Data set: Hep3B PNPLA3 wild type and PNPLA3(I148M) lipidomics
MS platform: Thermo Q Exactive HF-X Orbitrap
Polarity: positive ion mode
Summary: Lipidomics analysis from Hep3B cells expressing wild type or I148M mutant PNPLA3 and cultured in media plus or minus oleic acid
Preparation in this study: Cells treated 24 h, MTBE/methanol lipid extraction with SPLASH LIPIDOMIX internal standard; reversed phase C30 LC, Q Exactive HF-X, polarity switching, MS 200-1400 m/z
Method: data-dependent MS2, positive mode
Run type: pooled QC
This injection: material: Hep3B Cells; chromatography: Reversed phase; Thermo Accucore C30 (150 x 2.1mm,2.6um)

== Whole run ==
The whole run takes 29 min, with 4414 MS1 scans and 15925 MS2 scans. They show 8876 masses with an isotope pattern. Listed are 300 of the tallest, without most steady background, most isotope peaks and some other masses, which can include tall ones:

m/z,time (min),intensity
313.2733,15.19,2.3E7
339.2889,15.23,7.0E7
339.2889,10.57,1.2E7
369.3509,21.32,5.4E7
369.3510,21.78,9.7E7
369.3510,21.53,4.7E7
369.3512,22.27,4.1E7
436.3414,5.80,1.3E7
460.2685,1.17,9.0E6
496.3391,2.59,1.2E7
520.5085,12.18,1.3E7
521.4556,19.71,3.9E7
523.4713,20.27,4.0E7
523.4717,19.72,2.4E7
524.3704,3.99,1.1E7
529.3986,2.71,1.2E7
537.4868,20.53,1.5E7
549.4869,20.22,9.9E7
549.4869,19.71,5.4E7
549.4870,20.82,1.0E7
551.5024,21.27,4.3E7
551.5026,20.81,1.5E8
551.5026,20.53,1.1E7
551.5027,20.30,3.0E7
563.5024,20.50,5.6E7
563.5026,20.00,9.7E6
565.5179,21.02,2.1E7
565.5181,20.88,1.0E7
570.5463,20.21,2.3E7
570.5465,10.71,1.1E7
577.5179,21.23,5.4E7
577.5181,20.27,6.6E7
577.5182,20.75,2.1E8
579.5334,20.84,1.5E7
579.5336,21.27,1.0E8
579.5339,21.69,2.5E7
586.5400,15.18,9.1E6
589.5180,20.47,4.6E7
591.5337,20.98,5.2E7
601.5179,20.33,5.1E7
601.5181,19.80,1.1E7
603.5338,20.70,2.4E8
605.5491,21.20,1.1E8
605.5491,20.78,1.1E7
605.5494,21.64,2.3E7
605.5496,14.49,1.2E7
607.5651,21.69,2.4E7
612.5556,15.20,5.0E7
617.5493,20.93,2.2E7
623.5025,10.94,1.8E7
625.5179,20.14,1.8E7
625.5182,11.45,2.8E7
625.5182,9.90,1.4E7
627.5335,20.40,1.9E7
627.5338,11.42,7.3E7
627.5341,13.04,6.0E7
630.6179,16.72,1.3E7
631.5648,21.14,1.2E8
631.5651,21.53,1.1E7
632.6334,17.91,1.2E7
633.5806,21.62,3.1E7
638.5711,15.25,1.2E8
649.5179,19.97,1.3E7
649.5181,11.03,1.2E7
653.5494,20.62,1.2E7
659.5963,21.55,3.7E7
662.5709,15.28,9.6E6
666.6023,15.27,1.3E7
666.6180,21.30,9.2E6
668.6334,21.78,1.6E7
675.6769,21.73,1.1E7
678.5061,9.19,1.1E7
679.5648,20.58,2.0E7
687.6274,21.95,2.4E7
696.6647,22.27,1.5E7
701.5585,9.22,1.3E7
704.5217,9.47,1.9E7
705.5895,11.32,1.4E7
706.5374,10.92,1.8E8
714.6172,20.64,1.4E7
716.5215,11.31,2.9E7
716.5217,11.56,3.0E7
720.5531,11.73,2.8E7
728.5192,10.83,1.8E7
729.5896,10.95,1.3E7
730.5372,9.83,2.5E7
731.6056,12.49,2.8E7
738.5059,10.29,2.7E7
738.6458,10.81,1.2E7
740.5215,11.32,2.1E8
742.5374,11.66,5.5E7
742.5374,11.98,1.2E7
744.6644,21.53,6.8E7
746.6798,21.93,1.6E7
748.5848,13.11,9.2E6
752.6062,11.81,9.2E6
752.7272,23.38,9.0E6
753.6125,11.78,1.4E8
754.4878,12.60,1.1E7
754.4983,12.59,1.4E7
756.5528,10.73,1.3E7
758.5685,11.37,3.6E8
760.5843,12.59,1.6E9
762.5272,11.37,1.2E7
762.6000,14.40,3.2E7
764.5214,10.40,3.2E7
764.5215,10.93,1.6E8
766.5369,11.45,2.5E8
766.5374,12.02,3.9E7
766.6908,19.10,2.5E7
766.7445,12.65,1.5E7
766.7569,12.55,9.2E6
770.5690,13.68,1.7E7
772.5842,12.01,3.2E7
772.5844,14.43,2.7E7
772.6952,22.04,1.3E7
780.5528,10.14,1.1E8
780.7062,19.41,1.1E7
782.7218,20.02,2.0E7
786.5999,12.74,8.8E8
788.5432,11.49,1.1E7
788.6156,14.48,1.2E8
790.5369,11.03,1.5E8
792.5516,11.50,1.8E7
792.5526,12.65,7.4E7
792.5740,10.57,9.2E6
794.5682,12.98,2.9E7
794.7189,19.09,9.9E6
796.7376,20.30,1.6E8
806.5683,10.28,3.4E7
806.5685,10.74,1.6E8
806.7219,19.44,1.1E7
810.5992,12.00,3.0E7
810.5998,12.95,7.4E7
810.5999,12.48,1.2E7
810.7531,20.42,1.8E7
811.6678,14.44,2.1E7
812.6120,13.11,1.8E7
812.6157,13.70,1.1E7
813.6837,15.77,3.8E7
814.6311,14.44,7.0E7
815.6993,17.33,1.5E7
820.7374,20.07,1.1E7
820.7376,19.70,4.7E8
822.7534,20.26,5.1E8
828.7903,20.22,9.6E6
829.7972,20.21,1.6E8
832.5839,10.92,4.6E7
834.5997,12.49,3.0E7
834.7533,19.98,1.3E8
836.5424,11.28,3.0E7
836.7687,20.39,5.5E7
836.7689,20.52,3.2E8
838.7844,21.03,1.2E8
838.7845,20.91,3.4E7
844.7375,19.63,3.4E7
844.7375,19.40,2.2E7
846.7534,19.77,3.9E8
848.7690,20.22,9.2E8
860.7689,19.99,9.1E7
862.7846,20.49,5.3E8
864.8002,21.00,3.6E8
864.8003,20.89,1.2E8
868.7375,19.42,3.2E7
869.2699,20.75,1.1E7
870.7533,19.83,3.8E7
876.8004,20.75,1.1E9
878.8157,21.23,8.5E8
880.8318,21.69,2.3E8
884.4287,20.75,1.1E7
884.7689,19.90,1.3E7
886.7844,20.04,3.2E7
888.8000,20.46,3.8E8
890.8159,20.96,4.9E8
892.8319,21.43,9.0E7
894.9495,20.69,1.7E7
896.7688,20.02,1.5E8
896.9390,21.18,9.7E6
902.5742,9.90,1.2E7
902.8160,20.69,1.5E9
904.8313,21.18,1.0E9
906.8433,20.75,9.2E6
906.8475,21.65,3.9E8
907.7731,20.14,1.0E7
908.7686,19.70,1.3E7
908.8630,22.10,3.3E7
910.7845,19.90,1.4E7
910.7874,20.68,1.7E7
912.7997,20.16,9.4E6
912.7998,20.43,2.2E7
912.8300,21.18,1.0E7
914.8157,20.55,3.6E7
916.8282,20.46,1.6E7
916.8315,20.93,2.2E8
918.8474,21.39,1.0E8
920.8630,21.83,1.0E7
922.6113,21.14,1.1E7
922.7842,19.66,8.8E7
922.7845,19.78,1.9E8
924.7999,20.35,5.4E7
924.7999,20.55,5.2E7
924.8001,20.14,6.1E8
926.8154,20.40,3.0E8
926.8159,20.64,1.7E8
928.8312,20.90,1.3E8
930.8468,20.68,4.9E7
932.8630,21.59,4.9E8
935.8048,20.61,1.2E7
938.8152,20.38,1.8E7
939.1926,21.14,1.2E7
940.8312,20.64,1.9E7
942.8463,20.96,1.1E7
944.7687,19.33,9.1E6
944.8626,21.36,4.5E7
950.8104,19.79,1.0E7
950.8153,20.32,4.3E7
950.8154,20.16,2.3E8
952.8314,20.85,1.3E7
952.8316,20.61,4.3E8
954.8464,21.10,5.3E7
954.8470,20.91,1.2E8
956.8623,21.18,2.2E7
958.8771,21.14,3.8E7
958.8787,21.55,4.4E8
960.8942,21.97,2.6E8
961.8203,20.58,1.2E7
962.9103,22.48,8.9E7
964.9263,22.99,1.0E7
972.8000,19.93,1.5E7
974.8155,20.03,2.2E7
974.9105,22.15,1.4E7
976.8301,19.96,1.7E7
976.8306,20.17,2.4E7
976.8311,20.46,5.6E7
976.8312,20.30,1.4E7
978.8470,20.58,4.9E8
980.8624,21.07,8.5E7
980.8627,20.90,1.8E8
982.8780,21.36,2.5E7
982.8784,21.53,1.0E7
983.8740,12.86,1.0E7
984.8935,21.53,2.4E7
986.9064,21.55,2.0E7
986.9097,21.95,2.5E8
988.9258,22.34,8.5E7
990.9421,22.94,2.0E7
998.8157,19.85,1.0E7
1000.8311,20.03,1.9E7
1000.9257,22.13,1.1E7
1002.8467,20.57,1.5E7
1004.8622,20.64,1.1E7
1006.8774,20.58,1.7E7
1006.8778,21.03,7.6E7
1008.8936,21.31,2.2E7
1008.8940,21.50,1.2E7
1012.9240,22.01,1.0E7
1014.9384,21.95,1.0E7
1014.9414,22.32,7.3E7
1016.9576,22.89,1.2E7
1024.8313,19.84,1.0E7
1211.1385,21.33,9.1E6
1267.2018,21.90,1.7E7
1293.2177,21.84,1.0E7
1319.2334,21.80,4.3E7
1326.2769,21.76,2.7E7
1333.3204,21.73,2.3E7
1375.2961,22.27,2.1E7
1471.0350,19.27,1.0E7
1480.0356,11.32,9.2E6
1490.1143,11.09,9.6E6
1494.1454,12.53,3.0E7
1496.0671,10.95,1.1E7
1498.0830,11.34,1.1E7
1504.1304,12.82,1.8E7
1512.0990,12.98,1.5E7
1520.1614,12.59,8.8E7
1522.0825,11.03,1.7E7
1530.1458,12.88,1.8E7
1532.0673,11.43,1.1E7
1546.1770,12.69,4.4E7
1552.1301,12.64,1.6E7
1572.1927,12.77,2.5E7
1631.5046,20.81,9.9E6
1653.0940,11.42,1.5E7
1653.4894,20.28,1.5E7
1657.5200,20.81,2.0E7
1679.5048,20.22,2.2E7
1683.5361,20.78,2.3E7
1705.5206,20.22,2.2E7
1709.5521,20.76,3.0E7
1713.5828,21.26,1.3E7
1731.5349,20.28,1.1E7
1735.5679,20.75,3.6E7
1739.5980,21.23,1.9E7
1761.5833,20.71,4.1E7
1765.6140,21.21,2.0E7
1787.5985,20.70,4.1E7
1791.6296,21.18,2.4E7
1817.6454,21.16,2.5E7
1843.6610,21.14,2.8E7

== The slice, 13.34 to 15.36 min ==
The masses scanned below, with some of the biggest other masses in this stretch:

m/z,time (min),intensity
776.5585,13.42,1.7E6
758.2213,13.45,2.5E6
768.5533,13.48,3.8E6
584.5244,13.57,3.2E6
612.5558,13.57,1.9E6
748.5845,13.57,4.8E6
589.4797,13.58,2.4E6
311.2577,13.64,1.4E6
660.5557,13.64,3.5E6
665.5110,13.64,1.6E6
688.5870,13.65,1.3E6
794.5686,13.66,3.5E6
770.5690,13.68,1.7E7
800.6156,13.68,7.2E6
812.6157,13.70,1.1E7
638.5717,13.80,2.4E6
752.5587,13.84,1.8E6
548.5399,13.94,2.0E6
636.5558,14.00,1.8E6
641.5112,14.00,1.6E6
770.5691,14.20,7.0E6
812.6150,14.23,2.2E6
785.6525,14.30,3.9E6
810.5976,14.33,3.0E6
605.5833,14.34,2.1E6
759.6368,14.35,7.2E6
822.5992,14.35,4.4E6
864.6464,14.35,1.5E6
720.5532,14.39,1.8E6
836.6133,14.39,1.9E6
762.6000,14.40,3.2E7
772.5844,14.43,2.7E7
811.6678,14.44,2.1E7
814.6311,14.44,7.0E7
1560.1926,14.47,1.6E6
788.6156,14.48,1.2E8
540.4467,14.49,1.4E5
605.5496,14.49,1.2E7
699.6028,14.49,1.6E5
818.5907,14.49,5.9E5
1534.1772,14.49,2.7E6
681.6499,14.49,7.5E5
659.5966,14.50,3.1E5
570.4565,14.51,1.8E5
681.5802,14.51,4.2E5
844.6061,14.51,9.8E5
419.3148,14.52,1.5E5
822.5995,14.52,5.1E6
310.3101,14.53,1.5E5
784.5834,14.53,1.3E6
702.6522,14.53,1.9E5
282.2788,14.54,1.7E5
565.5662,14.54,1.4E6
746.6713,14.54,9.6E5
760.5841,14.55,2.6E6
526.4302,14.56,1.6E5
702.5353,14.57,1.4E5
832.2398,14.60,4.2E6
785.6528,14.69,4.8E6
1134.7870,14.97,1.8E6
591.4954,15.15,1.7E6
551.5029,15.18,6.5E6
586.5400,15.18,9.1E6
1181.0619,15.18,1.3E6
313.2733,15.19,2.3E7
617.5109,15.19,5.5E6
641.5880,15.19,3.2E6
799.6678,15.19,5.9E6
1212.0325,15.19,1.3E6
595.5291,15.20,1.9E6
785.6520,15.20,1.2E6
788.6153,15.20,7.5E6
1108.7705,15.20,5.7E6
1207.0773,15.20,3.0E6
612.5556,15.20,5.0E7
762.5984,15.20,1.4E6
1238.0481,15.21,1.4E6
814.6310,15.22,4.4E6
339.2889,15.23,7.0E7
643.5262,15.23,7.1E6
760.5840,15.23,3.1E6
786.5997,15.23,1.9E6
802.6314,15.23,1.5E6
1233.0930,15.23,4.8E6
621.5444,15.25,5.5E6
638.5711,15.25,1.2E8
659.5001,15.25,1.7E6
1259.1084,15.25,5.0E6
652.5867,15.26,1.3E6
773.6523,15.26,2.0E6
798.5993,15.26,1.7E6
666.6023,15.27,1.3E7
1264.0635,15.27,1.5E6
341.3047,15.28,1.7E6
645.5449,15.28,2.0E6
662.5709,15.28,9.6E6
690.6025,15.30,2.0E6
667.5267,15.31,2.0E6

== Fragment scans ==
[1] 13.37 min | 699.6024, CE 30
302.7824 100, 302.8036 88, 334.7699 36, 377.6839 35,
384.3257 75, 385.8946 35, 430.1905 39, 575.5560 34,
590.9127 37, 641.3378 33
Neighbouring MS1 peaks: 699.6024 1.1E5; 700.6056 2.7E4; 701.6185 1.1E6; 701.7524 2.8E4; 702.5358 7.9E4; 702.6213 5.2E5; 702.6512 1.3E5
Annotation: Reads as inorganic or metal-containing ion.

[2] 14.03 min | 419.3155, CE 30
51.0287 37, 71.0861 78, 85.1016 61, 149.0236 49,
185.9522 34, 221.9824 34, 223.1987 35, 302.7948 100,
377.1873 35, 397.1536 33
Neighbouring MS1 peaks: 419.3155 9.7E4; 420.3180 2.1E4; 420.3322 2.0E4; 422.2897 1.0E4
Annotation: Best ion formula, uncertain: C26H43O4+. The call may need more than this one scan. Much of the strong signal is not assigned to this ion.

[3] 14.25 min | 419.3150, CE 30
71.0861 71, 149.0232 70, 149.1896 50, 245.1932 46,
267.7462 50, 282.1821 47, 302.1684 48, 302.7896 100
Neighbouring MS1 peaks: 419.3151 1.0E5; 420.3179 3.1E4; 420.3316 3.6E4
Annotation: Best ion formula, uncertain: C26H43O4+. Much of the strong signal is not assigned to this ion.

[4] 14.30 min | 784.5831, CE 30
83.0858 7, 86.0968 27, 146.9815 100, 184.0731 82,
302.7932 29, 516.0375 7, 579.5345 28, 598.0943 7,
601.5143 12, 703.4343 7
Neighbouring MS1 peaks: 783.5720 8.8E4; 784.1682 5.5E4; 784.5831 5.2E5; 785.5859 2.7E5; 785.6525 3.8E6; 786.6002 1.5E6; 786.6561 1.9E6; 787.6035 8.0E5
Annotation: The ion is C42H84NNaO8P+. Likely class: Glycerophospholipids.
Peak assignments:
- 146.9815 = C2H5NaO4P+
- 86.0968 = C5H12N+
- 83.0858 = C6H11+

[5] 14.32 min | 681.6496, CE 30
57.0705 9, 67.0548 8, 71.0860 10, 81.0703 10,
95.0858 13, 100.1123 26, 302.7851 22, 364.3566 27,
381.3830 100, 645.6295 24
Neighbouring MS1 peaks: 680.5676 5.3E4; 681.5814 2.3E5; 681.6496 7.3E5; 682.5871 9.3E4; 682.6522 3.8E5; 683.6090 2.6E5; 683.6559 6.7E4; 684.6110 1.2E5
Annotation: The ion is C42H85N2O4+.

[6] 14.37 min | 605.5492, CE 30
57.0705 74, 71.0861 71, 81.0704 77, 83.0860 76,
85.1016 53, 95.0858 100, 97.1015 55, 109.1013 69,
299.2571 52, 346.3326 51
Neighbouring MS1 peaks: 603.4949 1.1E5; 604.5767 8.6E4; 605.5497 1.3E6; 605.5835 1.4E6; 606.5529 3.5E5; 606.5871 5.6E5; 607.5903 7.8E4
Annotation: Ion C39H73O4+, likely [M+H-H2O]+ of C39H74O5; structure open. Likely class: Glycerolipids.
Peak assignments:
- 109.1013 = C8H13+
- 97.1015 = C7H13+
- 95.0858 = C7H11+
- 85.1016 = C6H13+
- 83.0860 = C6H11+
- 81.0704 = C6H9+
- 71.0861 = C5H11+
- 57.0705 = C4H9+

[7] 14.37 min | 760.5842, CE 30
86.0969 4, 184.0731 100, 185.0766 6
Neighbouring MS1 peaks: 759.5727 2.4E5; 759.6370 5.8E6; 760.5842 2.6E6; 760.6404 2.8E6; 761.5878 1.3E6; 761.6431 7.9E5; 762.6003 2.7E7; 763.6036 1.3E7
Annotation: Ion C42H83NO8P+, likely [M+H]+ of C42H82NO8P; structure open. Likely class: Glycerophospholipids.
Peak assignments:
- 184.0731 = C5H15NO4P+

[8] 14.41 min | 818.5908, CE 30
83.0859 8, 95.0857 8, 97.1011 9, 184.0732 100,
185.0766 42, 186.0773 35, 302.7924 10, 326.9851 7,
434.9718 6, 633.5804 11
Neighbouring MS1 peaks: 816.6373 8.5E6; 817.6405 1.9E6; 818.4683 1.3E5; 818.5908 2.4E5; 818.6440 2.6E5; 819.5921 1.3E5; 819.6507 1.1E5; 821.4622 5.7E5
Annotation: Best ion formula, uncertain: C44H85NO10P+. The spectrum may be mixed.
Peak assignments:
- 186.0773 = C8H12NO4+
- 184.0732 = C5H15NO4P+
- 97.1011 = C7H13+
- 95.0857 = C7H11+
- 83.0859 = C6H11+

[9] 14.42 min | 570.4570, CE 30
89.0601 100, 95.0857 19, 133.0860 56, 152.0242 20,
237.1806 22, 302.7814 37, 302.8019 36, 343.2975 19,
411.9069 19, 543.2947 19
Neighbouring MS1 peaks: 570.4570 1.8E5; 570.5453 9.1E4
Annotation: Not annotated.

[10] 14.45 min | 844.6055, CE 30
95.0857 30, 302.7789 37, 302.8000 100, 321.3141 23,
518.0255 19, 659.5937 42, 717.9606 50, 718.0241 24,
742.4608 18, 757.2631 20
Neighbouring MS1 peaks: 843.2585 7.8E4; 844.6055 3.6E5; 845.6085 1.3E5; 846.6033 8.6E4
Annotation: No annotation.

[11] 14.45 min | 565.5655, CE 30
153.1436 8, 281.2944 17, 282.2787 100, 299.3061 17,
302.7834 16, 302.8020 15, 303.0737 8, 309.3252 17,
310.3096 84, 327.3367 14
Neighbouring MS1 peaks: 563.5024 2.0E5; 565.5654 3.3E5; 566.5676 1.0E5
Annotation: The ion is C36H73N2O2+.

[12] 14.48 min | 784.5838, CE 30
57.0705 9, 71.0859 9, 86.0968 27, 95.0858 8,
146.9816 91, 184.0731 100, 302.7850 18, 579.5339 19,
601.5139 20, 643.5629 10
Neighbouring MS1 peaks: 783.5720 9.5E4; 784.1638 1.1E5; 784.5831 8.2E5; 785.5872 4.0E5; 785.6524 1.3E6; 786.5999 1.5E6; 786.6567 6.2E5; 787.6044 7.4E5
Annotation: The ion is C42H84NNaO8P+. Likely class: Glycerophospholipids.
Peak assignments:
- 579.5339 = C35H72NaO4+
- 146.9816 = C2H5NaO4P+
- 95.0858 = C7H11+
- 86.0968 = C5H12N+
- 71.0859 = C5H11+
- 57.0705 = C4H9+

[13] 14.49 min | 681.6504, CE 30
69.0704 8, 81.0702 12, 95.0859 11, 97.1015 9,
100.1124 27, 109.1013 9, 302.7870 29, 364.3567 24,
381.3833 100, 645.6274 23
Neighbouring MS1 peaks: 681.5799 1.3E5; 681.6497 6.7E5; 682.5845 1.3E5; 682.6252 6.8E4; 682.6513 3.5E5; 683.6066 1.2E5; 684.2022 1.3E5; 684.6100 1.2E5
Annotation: The ion is C42H85N2O4+.

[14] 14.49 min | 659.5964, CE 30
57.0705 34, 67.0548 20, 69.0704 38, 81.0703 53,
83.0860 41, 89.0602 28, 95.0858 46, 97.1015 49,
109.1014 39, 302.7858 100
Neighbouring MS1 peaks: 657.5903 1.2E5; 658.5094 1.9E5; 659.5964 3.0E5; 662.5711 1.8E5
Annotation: Best ion formula, uncertain: C43H79O4+.
Peak assignments:
- 109.1014 = C8H13+
- 97.1015 = C7H13+
- 95.0858 = C7H11+
- 83.0860 = C6H11+
- 81.0703 = C6H9+
- 69.0704 = C5H9+
- 67.0548 = C5H7+
- 57.0705 = C4H9+

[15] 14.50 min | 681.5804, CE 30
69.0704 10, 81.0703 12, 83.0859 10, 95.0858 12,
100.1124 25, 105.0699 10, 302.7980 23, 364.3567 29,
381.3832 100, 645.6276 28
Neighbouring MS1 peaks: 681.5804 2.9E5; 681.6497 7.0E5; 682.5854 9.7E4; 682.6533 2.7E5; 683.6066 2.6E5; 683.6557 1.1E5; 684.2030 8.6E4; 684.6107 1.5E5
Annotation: Best ion formula, uncertain: C43H78NaO4+. This ion alone may not settle the call. Much of the strong signal is not assigned to this ion. The spectrum may be mixed.

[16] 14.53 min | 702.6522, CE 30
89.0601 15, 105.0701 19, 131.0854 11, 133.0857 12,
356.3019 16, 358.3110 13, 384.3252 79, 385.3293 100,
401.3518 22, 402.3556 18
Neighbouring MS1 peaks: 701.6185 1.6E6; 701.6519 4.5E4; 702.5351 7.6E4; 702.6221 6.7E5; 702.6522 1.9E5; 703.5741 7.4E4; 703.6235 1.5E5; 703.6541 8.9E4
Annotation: Not annotated. The spectrum may be mixed.

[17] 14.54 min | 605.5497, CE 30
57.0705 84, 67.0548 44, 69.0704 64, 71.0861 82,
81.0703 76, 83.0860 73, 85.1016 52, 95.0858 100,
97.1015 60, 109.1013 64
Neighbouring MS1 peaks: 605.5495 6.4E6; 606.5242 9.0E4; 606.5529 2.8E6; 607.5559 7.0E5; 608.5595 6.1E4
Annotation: The ion is C39H73O4+. Likely class: Glycerolipids.
Peak assignments:
- 109.1013 = C8H13+
- 97.1015 = C7H13+
- 95.0858 = C7H11+
- 85.1016 = C6H13+
- 83.0860 = C6H11+
- 81.0703 = C6H9+
- 71.0861 = C5H11+
- 69.0704 = C5H9+
- 67.0548 = C5H7+
- 57.0705 = C4H9+

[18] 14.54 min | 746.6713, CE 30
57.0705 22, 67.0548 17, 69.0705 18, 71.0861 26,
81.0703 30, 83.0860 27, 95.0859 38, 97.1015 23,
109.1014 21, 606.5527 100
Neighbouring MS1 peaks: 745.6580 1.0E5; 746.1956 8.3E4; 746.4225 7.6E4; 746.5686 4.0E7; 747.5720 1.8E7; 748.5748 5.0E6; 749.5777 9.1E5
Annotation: No annotation. The spectrum may be mixed.

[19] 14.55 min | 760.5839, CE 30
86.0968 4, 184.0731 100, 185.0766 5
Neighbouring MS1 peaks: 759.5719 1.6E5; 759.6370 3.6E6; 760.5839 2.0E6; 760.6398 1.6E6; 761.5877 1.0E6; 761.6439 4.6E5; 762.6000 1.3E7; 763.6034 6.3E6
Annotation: [M+H]+ of PC 34:1, C42H82NO8P (rule-based lipid annotation).
Peak assignments:
- 184.0731 = C5H15NO4P+
- 86.0968 = C5H12N+

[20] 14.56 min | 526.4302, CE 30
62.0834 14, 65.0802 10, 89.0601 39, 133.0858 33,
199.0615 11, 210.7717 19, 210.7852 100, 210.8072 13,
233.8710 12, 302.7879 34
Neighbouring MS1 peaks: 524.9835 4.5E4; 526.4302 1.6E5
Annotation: No annotation.

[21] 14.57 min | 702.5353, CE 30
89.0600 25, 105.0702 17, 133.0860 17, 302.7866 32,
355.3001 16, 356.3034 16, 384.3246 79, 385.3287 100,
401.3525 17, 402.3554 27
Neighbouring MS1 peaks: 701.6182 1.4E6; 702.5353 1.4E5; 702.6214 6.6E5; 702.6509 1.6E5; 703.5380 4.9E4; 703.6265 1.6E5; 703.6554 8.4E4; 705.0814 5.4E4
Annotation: No confident match or formula. The spectrum may be mixed.

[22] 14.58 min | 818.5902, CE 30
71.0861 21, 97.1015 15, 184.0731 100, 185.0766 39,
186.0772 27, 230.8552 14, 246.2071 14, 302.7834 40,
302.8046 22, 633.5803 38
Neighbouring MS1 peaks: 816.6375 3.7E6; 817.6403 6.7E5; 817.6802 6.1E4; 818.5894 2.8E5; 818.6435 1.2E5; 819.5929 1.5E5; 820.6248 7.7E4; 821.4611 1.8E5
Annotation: PS 38:1, C44H84NO10P, [M+H]+; phosphatidylserine by its class-specific fragments.
Peak assignments:
- 246.2071 = C13H28NO3+
- 97.1015 = C7H13+
- 71.0861 = C5H11+

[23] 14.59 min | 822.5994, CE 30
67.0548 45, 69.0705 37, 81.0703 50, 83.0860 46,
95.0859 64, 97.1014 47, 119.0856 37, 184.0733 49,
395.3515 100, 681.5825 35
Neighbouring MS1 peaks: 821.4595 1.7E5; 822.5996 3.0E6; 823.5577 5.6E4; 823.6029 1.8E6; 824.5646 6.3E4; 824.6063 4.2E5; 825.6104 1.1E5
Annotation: Best ion formula, uncertain: C47H85NO8P+. Likely class: Glycerophospholipids.
Peak assignments:
- 681.5825 = C45H77O4+
- 184.0733 = C5H15NO4P+
- 119.0856 = C9H11+
- 97.1014 = C7H13+
- 95.0859 = C7H11+
- 83.0860 = C6H11+
- 81.0703 = C6H9+
- 69.0705 = C5H9+
- 67.0548 = C5H7+

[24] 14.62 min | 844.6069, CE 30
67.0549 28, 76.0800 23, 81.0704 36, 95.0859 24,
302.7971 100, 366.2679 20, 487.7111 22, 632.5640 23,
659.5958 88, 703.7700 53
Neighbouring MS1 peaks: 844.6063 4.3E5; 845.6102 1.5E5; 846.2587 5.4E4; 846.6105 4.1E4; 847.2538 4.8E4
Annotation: phosphatidylserine; PS 40:2; C46H86NO10P; [M+H]+.
Peak assignments:
- 632.5640 = C40H74NO4+
- 95.0859 = C7H11+
- 81.0704 = C6H9+
- 67.0549 = C5H7+

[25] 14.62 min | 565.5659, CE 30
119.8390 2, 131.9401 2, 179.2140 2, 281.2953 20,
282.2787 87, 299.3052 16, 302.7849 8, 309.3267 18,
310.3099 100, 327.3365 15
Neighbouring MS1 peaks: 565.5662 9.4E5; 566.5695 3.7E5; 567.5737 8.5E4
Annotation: The ion is C36H73N2O2+.

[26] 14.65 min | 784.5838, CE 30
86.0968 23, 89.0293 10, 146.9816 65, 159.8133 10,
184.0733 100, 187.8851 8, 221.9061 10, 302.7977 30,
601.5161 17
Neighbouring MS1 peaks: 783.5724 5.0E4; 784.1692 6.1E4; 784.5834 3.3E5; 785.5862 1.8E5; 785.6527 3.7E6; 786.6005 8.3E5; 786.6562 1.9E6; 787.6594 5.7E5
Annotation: Ion C44H83NO8P+, likely [M+H]+ of C44H82NO8P; structure open. A better scan would help confirm this.
Peak assignments:
- 184.0733 = C5H15NO4P+
- 86.0968 = C5H12N+

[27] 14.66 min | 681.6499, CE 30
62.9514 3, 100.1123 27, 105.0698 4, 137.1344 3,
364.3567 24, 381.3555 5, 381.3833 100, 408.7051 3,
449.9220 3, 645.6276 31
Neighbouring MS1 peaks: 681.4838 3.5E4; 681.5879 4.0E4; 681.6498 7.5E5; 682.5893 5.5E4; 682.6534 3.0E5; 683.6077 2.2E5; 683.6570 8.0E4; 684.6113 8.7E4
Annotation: The ion is C42H85N2O4+.

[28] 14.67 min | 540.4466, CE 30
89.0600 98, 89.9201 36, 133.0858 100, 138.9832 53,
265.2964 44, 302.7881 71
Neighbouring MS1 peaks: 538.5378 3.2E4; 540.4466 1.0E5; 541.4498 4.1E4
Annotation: Best ion formula, uncertain: C28H62NO8+. Much of the strong signal is not assigned to this ion.

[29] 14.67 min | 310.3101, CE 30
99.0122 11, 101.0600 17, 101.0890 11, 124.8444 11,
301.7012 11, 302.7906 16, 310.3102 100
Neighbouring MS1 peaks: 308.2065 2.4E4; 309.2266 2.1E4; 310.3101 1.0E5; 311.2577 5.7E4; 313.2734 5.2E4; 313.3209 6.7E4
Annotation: The ion is C20H40NO+. Possibly formed in the source.

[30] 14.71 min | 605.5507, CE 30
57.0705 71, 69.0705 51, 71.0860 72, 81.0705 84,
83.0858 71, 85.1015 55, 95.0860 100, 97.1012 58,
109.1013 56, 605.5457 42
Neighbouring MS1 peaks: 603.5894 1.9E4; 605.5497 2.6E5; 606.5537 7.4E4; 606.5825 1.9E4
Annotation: Ion C39H73O4+, likely [M+H-H2O]+ of C39H74O5; structure open. Likely class: Glycerolipids.
Peak assignments:
- 605.5457 = C39H73O4+ (precursor)
- 109.1013 = C8H13+
- 97.1012 = C7H13+
- 95.0860 = C7H11+
- 85.1015 = C6H13+
- 83.0858 = C6H11+
- 81.0705 = C6H9+
- 71.0860 = C5H11+
- 69.0705 = C5H9+
- 57.0705 = C4H9+

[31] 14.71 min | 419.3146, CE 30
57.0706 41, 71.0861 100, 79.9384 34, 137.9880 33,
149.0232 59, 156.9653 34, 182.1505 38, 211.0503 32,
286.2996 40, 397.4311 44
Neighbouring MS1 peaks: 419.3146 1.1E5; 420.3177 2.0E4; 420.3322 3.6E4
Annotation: Ion C26H43O4+, likely [M+H]+ of C26H42O4; structure open. Much of the strong signal is not assigned to this ion.

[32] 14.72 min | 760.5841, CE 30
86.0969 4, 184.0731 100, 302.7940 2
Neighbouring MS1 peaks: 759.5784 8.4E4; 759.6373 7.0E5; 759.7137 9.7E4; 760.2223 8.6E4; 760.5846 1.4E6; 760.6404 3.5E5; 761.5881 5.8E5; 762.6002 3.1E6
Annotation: Lipid: PC 34:1 (C42H82NO8P, [M+H]+).
Peak assignments:
- 184.0731 = C5H15NO4P+
- 86.0969 = C5H12N+

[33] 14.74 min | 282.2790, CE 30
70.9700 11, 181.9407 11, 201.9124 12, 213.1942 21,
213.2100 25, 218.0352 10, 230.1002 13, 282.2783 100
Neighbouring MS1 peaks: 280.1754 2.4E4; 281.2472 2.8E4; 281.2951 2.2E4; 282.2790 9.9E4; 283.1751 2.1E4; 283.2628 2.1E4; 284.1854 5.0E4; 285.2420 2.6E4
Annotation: Best ion formula, uncertain: C18H36NO+. Possibly formed in the source.

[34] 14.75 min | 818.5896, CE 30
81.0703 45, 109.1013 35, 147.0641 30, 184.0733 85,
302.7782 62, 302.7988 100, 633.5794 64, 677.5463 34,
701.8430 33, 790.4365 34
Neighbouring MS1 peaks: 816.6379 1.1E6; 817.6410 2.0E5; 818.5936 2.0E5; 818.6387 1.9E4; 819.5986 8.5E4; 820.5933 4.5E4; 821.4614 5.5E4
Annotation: phosphatidylserine; PS 38:1; C44H84NO10P; [M+H]+.
Peak assignments:
- 109.1013 = C8H13+
- 81.0703 = C6H9+

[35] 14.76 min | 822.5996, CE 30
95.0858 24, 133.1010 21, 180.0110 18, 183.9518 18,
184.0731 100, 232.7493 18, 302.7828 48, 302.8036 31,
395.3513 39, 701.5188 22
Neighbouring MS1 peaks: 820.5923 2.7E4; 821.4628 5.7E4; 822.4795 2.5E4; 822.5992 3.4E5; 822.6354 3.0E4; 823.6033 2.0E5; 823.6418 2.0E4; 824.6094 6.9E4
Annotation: Best ion formula, uncertain: C47H85NO8P+.

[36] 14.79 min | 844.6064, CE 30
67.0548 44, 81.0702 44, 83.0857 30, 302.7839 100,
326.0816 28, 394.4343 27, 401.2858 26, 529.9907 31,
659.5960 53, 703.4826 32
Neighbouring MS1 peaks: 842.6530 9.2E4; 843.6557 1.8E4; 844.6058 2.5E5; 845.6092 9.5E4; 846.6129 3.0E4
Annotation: Lipid: PS 40:2 (C46H86NO10P, [M+H]+).
Peak assignments:
- 401.2858 = C29H37O+
- 83.0857 = C6H11+
- 81.0702 = C6H9+
- 67.0548 = C5H7+

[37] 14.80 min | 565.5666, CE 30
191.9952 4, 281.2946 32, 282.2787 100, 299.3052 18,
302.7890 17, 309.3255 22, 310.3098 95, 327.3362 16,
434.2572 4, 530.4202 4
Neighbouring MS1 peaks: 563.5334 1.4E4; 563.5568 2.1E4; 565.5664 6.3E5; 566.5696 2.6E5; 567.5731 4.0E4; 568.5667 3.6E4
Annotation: The ion is C36H73N2O2+.

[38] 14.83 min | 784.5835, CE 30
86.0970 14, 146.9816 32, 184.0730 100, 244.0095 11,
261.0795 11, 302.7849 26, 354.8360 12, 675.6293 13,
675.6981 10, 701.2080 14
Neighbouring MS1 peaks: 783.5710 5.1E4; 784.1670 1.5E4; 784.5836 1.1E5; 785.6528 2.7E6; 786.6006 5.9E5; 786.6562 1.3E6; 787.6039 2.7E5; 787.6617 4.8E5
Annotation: Ion C44H83NO8P+, likely [M+H]+ of C44H82NO8P; structure open.

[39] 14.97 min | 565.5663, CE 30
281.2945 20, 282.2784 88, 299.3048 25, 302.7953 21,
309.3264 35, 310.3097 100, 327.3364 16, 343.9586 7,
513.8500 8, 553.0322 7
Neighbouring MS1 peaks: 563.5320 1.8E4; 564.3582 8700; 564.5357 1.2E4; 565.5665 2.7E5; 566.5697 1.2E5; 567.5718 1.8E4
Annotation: The ion is C36H73N2O2+.

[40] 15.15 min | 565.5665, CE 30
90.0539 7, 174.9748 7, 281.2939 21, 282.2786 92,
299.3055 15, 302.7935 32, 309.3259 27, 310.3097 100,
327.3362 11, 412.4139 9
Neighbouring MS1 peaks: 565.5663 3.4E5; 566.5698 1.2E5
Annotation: The ion is C36H73N2O2+.

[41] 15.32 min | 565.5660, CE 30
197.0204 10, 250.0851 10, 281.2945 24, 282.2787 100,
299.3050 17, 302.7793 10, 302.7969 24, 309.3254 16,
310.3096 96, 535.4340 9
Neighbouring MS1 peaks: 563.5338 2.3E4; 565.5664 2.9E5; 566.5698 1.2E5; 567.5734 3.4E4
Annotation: The ion is C36H73N2O2+. A better scan would help confirm this.

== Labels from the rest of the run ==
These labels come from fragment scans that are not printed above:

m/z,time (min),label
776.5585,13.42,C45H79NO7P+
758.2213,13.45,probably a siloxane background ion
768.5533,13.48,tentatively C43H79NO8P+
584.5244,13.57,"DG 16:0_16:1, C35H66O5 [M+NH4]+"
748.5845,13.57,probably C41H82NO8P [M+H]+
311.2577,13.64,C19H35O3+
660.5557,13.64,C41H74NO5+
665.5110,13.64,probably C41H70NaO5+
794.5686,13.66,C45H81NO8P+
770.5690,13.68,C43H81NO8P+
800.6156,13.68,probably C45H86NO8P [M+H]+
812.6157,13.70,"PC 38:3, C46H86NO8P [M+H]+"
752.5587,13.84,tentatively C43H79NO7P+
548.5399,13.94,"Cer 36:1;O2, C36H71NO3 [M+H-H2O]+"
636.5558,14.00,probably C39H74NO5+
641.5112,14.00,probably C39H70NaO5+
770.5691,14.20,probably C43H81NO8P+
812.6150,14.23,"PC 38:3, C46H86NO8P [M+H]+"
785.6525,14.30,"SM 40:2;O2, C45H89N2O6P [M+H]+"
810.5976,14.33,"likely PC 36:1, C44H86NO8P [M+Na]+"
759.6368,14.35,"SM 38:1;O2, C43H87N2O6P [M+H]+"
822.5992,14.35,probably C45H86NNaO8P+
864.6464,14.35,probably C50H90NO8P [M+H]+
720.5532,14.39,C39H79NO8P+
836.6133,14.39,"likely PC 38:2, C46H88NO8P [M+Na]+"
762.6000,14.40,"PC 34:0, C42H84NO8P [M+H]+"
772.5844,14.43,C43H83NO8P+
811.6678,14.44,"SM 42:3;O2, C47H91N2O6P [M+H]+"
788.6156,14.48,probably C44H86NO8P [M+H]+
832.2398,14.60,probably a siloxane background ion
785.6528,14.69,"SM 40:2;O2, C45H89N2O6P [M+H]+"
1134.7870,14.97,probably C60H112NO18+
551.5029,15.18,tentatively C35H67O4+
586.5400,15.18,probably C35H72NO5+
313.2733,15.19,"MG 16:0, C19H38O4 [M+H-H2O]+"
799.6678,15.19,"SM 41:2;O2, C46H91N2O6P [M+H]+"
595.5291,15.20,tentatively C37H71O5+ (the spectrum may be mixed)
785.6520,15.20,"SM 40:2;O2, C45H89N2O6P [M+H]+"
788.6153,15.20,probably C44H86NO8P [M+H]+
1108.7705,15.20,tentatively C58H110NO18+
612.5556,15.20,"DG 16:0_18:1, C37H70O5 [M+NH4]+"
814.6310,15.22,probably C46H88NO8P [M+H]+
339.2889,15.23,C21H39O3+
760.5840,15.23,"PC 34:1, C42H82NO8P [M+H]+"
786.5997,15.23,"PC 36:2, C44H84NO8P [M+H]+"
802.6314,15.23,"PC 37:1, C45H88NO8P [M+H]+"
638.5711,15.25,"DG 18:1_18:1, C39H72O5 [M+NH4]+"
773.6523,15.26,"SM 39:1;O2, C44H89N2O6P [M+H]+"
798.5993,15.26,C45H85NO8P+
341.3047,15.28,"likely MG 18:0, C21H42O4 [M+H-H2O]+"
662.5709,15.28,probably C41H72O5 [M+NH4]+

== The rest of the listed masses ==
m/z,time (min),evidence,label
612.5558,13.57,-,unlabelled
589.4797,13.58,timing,probably [M+Na]+ of the molecule that gives 584.5244 (DG 16:0_16:1)
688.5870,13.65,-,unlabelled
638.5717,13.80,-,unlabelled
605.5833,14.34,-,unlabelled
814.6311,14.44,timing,probably [M+H]+ of the molecule that gives 836.6133 (likely PC 38:2)
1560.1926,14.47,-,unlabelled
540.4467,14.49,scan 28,tentatively C28H62NO8+ (the spectrum may be mixed)
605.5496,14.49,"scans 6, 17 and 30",probably C39H74O5 [M+H-H2O]+
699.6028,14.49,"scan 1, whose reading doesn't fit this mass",unlabelled
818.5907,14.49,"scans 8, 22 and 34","PS 38:1, C44H84NO10P [M+H]+"
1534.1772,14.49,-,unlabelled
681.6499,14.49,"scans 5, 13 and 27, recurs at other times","probably C42H85N2O4+ (perhaps background, or a peak's tail)"
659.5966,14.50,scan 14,tentatively C43H79O4+
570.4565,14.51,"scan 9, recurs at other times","unlabelled (perhaps background, or a peak's tail)"
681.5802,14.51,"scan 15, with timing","C43H78NaO4+, probably an in-source fragment of the molecule that gives 822.5995 (tentatively C47H85NO8P+)"
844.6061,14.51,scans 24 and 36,"PS 40:2, C46H86NO10P [M+H]+"
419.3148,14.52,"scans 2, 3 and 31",probably C26H42O4 [M+H]+ (the spectrum may be mixed)
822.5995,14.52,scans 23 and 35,tentatively C47H85NO8P+
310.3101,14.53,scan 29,probably C20H40NO+
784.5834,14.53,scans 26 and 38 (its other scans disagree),probably C44H82NO8P [M+H]+
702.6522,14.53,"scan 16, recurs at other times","unlabelled (perhaps background, or a peak's tail)"
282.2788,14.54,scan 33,tentatively C18H36NO+
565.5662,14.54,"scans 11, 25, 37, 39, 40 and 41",probably C36H73N2O2+
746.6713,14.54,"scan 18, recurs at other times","unlabelled (perhaps background, or a peak's tail)"
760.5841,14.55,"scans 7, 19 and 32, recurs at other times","PC 34:1, C42H82NO8P [M+H]+ (perhaps background, or a peak's tail)"
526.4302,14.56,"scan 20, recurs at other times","unlabelled (perhaps background, or a peak's tail)"
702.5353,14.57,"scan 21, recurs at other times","unlabelled (perhaps background, or a peak's tail)"
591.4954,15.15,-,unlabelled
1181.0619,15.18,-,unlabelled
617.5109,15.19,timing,probably [M+Na]+ of the molecule that gives 612.5556 (DG 16:0_18:1)
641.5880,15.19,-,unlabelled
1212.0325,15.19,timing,probably [2M+Na]+ of the molecule that gives 612.5556 (DG 16:0_18:1)
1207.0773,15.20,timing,probably [2M+NH4]+ of the molecule that gives 612.5556 (DG 16:0_18:1)
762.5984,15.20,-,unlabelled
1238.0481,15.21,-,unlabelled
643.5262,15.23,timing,probably [M+Na]+ of the molecule that gives 638.5711 (DG 18:1_18:1)
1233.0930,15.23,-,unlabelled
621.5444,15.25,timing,probably [M+H]+ of the molecule that gives 638.5711 (DG 18:1_18:1)
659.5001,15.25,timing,probably [M+K]+ of the molecule that gives 638.5711 (DG 18:1_18:1)
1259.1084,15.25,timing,probably [2M+NH4]+ of the molecule that gives 638.5711 (DG 18:1_18:1)
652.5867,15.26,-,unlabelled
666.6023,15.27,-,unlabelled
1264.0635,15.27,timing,probably [2M+Na]+ of the molecule that gives 638.5711 (DG 18:1_18:1)
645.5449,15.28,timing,probably [M+H]+ of the molecule that gives 662.5709 (C41H72O5)
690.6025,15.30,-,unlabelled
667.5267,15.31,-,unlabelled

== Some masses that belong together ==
- At 13.57 min, 2 masses probably come from one molecule, DG 16:0_16:1 (C35H66O5): 584.5244 [M+NH4]+ and 589.4797 [M+Na]+.
- At 14.39 min, 2 masses probably come from one molecule, likely PC 38:2 (C46H88NO8P): 836.6133 [M+Na]+ and 814.6311 [M+H]+.
- At 15.20 min, 4 masses probably come from one molecule, DG 16:0_18:1 (C37H70O5): 612.5556 [M+NH4]+, 617.5109 [M+Na]+, 1212.0325 [2M+Na]+ and 1207.0773 [2M+NH4]+.
- At 15.25 min, 6 masses probably come from one molecule, DG 18:1_18:1 (C39H72O5): 638.5711 [M+NH4]+, 621.5444 [M+H]+, 643.5262 [M+Na]+, 659.5001 [M+K]+, 1264.0635 [2M+Na]+ and 1259.1084 [2M+NH4]+.
- At 15.28 min, 2 masses probably come from one molecule, C41H72O5: 662.5709 [M+NH4]+ and 645.5449 [M+H]+.